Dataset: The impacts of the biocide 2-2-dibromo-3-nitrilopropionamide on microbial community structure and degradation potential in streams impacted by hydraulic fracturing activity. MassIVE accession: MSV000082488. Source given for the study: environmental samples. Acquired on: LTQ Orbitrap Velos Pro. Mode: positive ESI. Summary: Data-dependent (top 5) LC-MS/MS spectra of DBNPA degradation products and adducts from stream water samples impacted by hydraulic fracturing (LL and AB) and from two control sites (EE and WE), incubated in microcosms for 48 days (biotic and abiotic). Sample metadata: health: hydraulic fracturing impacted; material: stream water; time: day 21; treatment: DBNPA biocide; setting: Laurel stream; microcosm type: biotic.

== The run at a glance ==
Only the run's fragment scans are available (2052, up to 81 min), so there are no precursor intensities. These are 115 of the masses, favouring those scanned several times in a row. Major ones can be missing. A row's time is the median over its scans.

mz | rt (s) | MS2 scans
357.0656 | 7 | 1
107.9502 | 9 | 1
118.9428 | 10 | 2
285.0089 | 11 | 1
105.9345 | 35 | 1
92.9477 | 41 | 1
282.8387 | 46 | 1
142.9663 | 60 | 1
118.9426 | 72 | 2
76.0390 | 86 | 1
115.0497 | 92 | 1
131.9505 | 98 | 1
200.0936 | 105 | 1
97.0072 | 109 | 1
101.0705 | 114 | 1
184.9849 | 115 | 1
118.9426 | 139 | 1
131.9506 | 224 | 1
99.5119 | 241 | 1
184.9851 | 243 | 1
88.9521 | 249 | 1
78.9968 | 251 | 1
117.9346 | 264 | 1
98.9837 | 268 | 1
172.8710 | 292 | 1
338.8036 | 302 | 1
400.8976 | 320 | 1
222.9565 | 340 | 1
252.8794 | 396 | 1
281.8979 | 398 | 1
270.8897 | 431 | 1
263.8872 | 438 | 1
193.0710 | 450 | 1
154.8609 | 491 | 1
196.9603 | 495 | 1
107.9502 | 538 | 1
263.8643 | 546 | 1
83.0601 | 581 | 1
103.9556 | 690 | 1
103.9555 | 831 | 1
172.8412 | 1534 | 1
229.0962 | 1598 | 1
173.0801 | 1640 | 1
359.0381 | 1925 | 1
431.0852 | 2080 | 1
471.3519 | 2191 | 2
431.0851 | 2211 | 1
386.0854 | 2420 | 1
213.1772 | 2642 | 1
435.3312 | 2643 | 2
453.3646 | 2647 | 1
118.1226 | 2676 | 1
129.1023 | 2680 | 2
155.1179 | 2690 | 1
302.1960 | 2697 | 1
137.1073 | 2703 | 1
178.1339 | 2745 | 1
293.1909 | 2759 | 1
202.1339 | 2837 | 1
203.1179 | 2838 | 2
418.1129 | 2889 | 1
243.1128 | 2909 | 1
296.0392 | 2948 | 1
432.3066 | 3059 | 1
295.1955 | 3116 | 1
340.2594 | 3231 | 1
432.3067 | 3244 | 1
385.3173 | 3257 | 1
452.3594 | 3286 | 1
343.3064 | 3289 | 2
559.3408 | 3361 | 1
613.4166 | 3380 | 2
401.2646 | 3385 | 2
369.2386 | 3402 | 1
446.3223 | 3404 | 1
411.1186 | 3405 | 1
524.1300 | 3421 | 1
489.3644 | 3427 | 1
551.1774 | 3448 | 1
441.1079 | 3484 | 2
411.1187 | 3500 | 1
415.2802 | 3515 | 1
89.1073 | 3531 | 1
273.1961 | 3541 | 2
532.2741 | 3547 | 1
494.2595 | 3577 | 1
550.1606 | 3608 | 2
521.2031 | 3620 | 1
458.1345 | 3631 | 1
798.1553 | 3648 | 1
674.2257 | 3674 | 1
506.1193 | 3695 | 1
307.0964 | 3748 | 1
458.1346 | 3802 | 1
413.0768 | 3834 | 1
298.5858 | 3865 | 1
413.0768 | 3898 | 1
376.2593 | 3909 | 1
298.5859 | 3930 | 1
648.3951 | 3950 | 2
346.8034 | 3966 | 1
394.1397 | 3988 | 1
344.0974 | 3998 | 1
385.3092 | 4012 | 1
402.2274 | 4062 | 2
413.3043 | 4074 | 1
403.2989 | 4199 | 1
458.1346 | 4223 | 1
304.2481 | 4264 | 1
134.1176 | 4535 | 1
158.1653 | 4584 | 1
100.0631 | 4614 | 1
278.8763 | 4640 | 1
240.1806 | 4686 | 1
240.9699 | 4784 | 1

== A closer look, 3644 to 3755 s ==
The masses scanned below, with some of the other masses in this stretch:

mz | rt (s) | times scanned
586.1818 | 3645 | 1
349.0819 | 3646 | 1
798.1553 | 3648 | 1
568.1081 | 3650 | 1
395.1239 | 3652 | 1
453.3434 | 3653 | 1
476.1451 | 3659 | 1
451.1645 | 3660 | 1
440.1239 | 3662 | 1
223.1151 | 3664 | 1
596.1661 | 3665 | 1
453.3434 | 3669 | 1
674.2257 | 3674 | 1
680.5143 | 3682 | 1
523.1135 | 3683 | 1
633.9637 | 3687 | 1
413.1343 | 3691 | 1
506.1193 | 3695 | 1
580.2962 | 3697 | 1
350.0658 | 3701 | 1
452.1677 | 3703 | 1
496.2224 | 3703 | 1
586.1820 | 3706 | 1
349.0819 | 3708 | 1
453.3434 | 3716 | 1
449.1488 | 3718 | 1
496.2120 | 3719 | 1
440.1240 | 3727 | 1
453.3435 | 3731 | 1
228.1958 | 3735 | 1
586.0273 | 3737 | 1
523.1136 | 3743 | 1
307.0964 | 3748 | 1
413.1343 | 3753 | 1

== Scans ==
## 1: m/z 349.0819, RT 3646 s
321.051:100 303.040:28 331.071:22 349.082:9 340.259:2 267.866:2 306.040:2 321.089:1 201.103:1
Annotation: Precursor loses H2O to 331.071, C2H4 to 321.051, C2H6O to 303.040. Tentative formulas, best first: C19H13N2O5+ 0.75; C17H15F2N2O2S+ 0.17. The first would be C19H12N2O5 as [M+H]+. Under C19H13N2O5+: fragment formulas: 331.071 C19H11N2O4+, 321.051 C17H9N2O5+.

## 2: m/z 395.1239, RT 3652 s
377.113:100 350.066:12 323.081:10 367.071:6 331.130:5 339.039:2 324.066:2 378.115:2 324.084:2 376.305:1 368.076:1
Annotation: Precursor loses H2O to 377.113, C2H7N to 350.066. Tentative formulas, best first: C21H19N2O6+ 0.62. The first would be C21H18N2O6 as [M+H]+. Under C21H19N2O6+: fragment formulas: 377.113 C21H17N2O5+, 350.066 C19H12NO6+, 323.081 C21H11N2O2+.

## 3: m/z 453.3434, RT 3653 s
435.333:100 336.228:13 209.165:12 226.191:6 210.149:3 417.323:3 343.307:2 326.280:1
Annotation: [M+H]+ of C24H44N4O4; best candidate, uncertain: O=C1CCCCC(=O)NCCCCCCNC(=O)CCCCC(=O)NCCCCCCN1. Likely class: Lactams.
Structure candidates for C24H44N4O4 [M+H]+, most likely first: O=C1CCCCC(=O)NCCCCCCNC(=O)CCCCC(=O)NCCCCCCN1: 64% | O=C1CCCCCNC(=O)CCCCCNC(=O)CCCCCNC(=O)CCCCCN1: 8% | none of these: 28%
Peak assignments: 435.333: C24H43N4O3+ loss of H2O | 336.228: C18H30N3O3+ loss of C6H15NO | 226.191: C12H24N3O+ | 209.165: C12H21N2O+

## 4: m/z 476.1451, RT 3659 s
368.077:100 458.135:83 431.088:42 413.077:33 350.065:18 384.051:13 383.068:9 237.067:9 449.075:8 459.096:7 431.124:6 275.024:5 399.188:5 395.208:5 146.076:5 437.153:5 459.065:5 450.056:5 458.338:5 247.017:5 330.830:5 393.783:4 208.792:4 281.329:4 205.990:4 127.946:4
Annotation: Precursor loses H2O to 458.135, C2H7N to 431.088. Tentative formulas, best first: C25H22N3O7+ 0.30; C20H27N3NaO7S+ 0.22.

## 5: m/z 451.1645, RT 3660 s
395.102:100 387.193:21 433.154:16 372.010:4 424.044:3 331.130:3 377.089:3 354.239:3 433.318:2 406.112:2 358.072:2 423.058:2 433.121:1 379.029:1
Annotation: Precursor loses H2O to 433.154, C4H8 to 395.102. Tentative formulas, best first: C25H29ClNaO4+ 0.13; C21H28N2O7P+ 0.09.

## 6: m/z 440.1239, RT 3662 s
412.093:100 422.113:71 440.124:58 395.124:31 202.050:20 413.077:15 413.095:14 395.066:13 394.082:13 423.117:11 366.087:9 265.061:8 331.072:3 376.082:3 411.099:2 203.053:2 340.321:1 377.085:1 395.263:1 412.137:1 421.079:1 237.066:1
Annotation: Likely formula C25H17N3O5 ([M+H]+, ion C25H18N3O5+).
Peak assignments: 440.124: C25H18N3O5+ (precursor) | 422.113: C25H16N3O4+ loss of H2O | 412.093: C23H14N3O5+ loss of C2H4 | 395.124: C24H17N3O3+• | 394.082: C23H12N3O4+ loss of C2H6O | 366.087: C22H12N3O3+ loss of C3H6O2 | 265.061: C15H9N2O3+ loss of C10H9NO2 | 202.050: C11H8NO3+

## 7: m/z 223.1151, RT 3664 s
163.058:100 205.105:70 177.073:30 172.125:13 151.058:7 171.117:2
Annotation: Likely formula C13H18OS ([M+H]+, ion C13H19OS+). Likely class: Thiophenols.
Peak assignments: 205.105: C13H17S+ loss of H2O | 177.073: C11H13S+ loss of C2H6O | 172.125: C13H16+• | 163.058: C10H11S+ loss of C3H8O | 151.058: C9H11S+ loss of C4H8O

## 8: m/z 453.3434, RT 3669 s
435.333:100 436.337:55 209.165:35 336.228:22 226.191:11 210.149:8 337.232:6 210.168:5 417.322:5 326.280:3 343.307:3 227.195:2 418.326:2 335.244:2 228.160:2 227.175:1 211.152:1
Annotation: Ion formula C24H45N4O4+; adduct and structure open. Likely class: Lactams.
Peak assignments: 435.333: C24H43N4O3+ loss of H2O | 417.322: C24H41N4O2+ loss of 2 H2O | 336.228: C18H30N3O3+ loss of C6H15NO | 226.191: C12H24N3O+ | 210.149: C12H20NO2+ | 209.165: C12H21N2O+

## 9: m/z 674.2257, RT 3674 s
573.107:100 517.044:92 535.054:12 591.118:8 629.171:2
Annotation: Tentative formulas, best first: C27H41NNaO17+ 0.12.

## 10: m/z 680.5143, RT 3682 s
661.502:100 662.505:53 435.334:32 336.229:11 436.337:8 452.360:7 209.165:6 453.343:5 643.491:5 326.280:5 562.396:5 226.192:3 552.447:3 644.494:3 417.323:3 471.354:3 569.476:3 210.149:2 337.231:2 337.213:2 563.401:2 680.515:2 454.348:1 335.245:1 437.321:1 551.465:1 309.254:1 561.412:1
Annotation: Tentative composition C36H67N6O6+. The selected precursor is its M+1 isotope peak.

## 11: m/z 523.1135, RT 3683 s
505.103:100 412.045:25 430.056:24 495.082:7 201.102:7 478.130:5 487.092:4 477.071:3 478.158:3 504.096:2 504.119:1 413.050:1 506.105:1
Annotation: Precursor loses H2O to 505.103. Tentative formulas, best first: C29H19N2O8+ 0.74; C21H23N4O10S+ 0.10. The first would be C29H18N2O8 as [M+H]+. Under C29H19N2O8+: fragment formulas: 505.103 C29H17N2O7+, 495.082 C27H15N2O8+, 430.056 C23H12NO8+.

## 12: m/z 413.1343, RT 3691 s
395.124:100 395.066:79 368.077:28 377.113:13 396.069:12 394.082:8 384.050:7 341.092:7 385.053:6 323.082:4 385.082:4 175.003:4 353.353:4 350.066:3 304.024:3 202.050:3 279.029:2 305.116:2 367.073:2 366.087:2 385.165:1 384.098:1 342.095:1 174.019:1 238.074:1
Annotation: Precursor loses H2O to 395.124, 2 H2O to 377.113, C2H7N to 368.077.

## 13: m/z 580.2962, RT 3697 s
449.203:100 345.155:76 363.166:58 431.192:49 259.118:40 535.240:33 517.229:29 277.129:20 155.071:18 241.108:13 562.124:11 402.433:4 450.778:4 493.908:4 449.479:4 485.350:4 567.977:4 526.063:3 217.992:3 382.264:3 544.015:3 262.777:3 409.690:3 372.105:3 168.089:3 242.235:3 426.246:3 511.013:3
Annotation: Likely formula C26H42O13 ([M+NH4]+, ion C26H46NO13+). Likely class: Carboxylic acids and derivatives.
Structure candidates for C26H42O13 [M+NH4]+, most likely first: CCOC(=O)CC(C)OC(=O)CC(C)OC(=O)CC(C)OC(=O)CC(C)OC(=O)CC(C)OC(=O)CC(C)O (in silico): 18% | none of these: 82%
Peak assignments: 535.240: C24H39O13+ loss of C2H7N | 517.229: C24H37O12+ | 449.203: C20H33O11+ loss of C6H13NO2 | 431.192: C20H31O10+ loss of C6H15NO3 | 363.166: C16H27O9+ | 345.155: C16H25O8+ | 277.129: C12H21O7+ | 259.118: C12H19O6+ | 241.108: C12H17O5+ | 155.071: C8H11O3+

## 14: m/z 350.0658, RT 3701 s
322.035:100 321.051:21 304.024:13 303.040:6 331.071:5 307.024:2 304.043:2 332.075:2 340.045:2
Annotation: Precursor loses C2H4 to 322.035, C2H6O to 304.024.

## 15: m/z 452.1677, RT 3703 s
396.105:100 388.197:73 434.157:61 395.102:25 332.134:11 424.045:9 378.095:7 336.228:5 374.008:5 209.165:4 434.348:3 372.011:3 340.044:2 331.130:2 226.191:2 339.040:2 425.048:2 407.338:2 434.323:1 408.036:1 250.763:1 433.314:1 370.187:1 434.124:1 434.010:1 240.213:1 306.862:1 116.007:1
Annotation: Precursor loses H2O to 434.157, C4H8 to 396.105. Tentative formulas, best first: C18H31NO10P+ 0.77; C20H31KNO8+ 0.19. The first would be C18H30NO10P as [M+H]+. Under C18H31NO10P+: assigned product ions: 434.157 C18H29NO9P+, 396.105 C14H23NO10P+, 378.095 C14H21NO9P+.

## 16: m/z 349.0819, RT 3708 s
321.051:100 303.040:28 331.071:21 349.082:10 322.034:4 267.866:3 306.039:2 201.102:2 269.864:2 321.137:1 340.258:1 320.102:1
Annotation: Precursor loses H2O to 331.071, C2H4 to 321.051, C2H6O to 303.040. Tentative formulas, best first: C19H13N2O5+ 0.65. The first would be C19H12N2O5 as [M+H]+. Under C19H13N2O5+: peaks explained: 331.071 C19H11N2O4+, 321.051 C17H9N2O5+.

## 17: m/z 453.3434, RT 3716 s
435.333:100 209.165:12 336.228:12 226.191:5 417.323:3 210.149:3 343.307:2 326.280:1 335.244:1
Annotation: [M+H]+ of C24H44N4O4; best candidate, uncertain: O=C1CCCCC(=O)NCCCCCCNC(=O)CCCCC(=O)NCCCCCCN1. Likely class: Lactams.
Structure candidates for C24H44N4O4 [M+H]+, most likely first: O=C1CCCCC(=O)NCCCCCCNC(=O)CCCCC(=O)NCCCCCCN1: 64% | O=C1CCCCCNC(=O)CCCCCNC(=O)CCCCCNC(=O)CCCCCN1: 8% | none of these: 28%
Peak assignments: 435.333: C24H43N4O3+ loss of H2O | 336.228: C18H30N3O3+ loss of C6H15NO | 226.191: C12H24N3O+ | 209.165: C12H21N2O+

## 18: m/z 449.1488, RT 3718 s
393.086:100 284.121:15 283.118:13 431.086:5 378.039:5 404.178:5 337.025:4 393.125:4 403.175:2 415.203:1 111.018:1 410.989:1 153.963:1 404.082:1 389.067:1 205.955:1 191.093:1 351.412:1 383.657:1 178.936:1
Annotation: Precursor loses C4H8 to 393.086. Tentative formulas, best first: C20H25N4O6S+ 0.20.

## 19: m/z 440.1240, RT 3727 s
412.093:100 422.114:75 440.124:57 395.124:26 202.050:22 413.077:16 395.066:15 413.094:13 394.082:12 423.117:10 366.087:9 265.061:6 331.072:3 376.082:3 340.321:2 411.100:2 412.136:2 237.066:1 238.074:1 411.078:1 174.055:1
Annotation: Likely formula C25H17N3O5 ([M+H]+, ion C25H18N3O5+).
Peak assignments: 440.124: C25H18N3O5+ (precursor) | 422.114: C25H16N3O4+ loss of H2O | 412.093: C23H14N3O5+ loss of C2H4 | 395.124: C24H17N3O3+• | 394.082: C23H12N3O4+ loss of C2H6O | 366.087: C22H12N3O3+ loss of C3H6O2 | 265.061: C15H9N2O3+ loss of C10H9NO2 | 202.050: C11H8NO3+

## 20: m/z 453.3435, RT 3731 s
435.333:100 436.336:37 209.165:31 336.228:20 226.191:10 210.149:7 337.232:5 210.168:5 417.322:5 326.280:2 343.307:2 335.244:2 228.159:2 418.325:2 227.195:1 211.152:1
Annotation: Ion formula C24H45N4O4+; adduct and structure open. Likely class: Lactams.
Peak assignments: 435.333: C24H43N4O3+ loss of H2O | 417.322: C24H41N4O2+ loss of 2 H2O | 336.228: C18H30N3O3+ loss of C6H15NO | 226.191: C12H24N3O+ | 210.149: C12H20NO2+ | 209.165: C12H21N2O+

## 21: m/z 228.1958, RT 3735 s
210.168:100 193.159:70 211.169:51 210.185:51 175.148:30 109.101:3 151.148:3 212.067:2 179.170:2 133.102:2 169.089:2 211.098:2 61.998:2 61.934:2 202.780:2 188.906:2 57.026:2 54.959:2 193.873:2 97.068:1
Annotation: Ion formula C13H26NO2+; adduct and structure open.
Structure candidates for C13H25NO2 [M+H]+, most likely first: 13-aminotridec-8-enoic acid, NCCCCC=CCCCCCCC(=O)O: 20% | none of these: 80%
Peak assignments: 211.169: C13H23O2+ loss of NH3 | 210.185: C13H24NO+ loss of H2O | 193.159: C13H21O+ loss of H2O + NH3 | 175.148: C13H19+ loss of 2 H2O + NH3

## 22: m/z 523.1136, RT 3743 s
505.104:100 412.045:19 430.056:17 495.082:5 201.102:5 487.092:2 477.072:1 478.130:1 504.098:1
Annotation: Precursor loses H2O to 505.104. Tentative formulas, best first: C29H19N2O8+ 0.39.

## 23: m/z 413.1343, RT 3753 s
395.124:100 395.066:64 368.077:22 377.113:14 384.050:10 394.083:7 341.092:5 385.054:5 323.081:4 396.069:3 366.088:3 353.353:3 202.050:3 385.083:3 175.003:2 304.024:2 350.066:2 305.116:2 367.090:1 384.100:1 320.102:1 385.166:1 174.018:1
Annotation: Precursor loses H2O to 395.124, 2 H2O to 377.113, C2H7N to 368.077.

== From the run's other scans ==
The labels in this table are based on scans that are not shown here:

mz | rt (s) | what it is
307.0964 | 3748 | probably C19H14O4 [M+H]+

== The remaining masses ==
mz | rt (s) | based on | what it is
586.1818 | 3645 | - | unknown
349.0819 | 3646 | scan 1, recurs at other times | unknown (perhaps background, or a peak's tail)
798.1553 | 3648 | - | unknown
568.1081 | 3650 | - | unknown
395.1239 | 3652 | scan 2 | unknown
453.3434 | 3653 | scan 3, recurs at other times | tentatively O=C1CCCCC(=O)NCCCCCCNC(=O)CCCCC(=O)NCCCCCCN1, C24H44N4O4 [M+H]+, usually a lab contaminant (perhaps background, or a peak's tail)
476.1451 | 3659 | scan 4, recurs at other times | unknown (perhaps background, or a peak's tail)
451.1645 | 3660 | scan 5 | unknown
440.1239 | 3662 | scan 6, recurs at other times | probably C25H17N3O5 [M+H]+ (perhaps background, or a peak's tail)
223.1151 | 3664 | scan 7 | probably C13H18OS [M+H]+
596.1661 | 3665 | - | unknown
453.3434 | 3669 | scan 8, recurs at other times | C24H45N4O4+ (perhaps background, or a peak's tail)
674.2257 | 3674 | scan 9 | unknown
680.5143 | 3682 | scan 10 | perhaps an isotope peak of C36H67N6O6+
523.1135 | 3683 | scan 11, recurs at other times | unknown (perhaps background, or a peak's tail)
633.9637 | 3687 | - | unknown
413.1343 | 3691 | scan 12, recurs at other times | unknown (perhaps background, or a peak's tail)
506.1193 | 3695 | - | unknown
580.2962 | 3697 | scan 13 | probably C26H42O13 [M+NH4]+
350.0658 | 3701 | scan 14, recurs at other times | unknown (perhaps background, or a peak's tail)
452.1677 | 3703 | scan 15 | unknown
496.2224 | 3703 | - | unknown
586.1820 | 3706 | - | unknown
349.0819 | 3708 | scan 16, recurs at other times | unknown (perhaps background, or a peak's tail)
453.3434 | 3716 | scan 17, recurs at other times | tentatively O=C1CCCCC(=O)NCCCCCCNC(=O)CCCCC(=O)NCCCCCCN1, C24H44N4O4 [M+H]+, usually a lab contaminant (perhaps background, or a peak's tail)
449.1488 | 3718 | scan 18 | unknown
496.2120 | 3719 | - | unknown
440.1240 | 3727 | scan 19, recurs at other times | probably C25H17N3O5 [M+H]+ (perhaps background, or a peak's tail)
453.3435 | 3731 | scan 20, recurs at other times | C24H45N4O4+ (perhaps background, or a peak's tail)
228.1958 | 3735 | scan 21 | C13H26NO2+
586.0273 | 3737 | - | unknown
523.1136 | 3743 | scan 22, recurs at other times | unknown (perhaps background, or a peak's tail)
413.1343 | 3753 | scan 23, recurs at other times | unknown (perhaps background, or a peak's tail)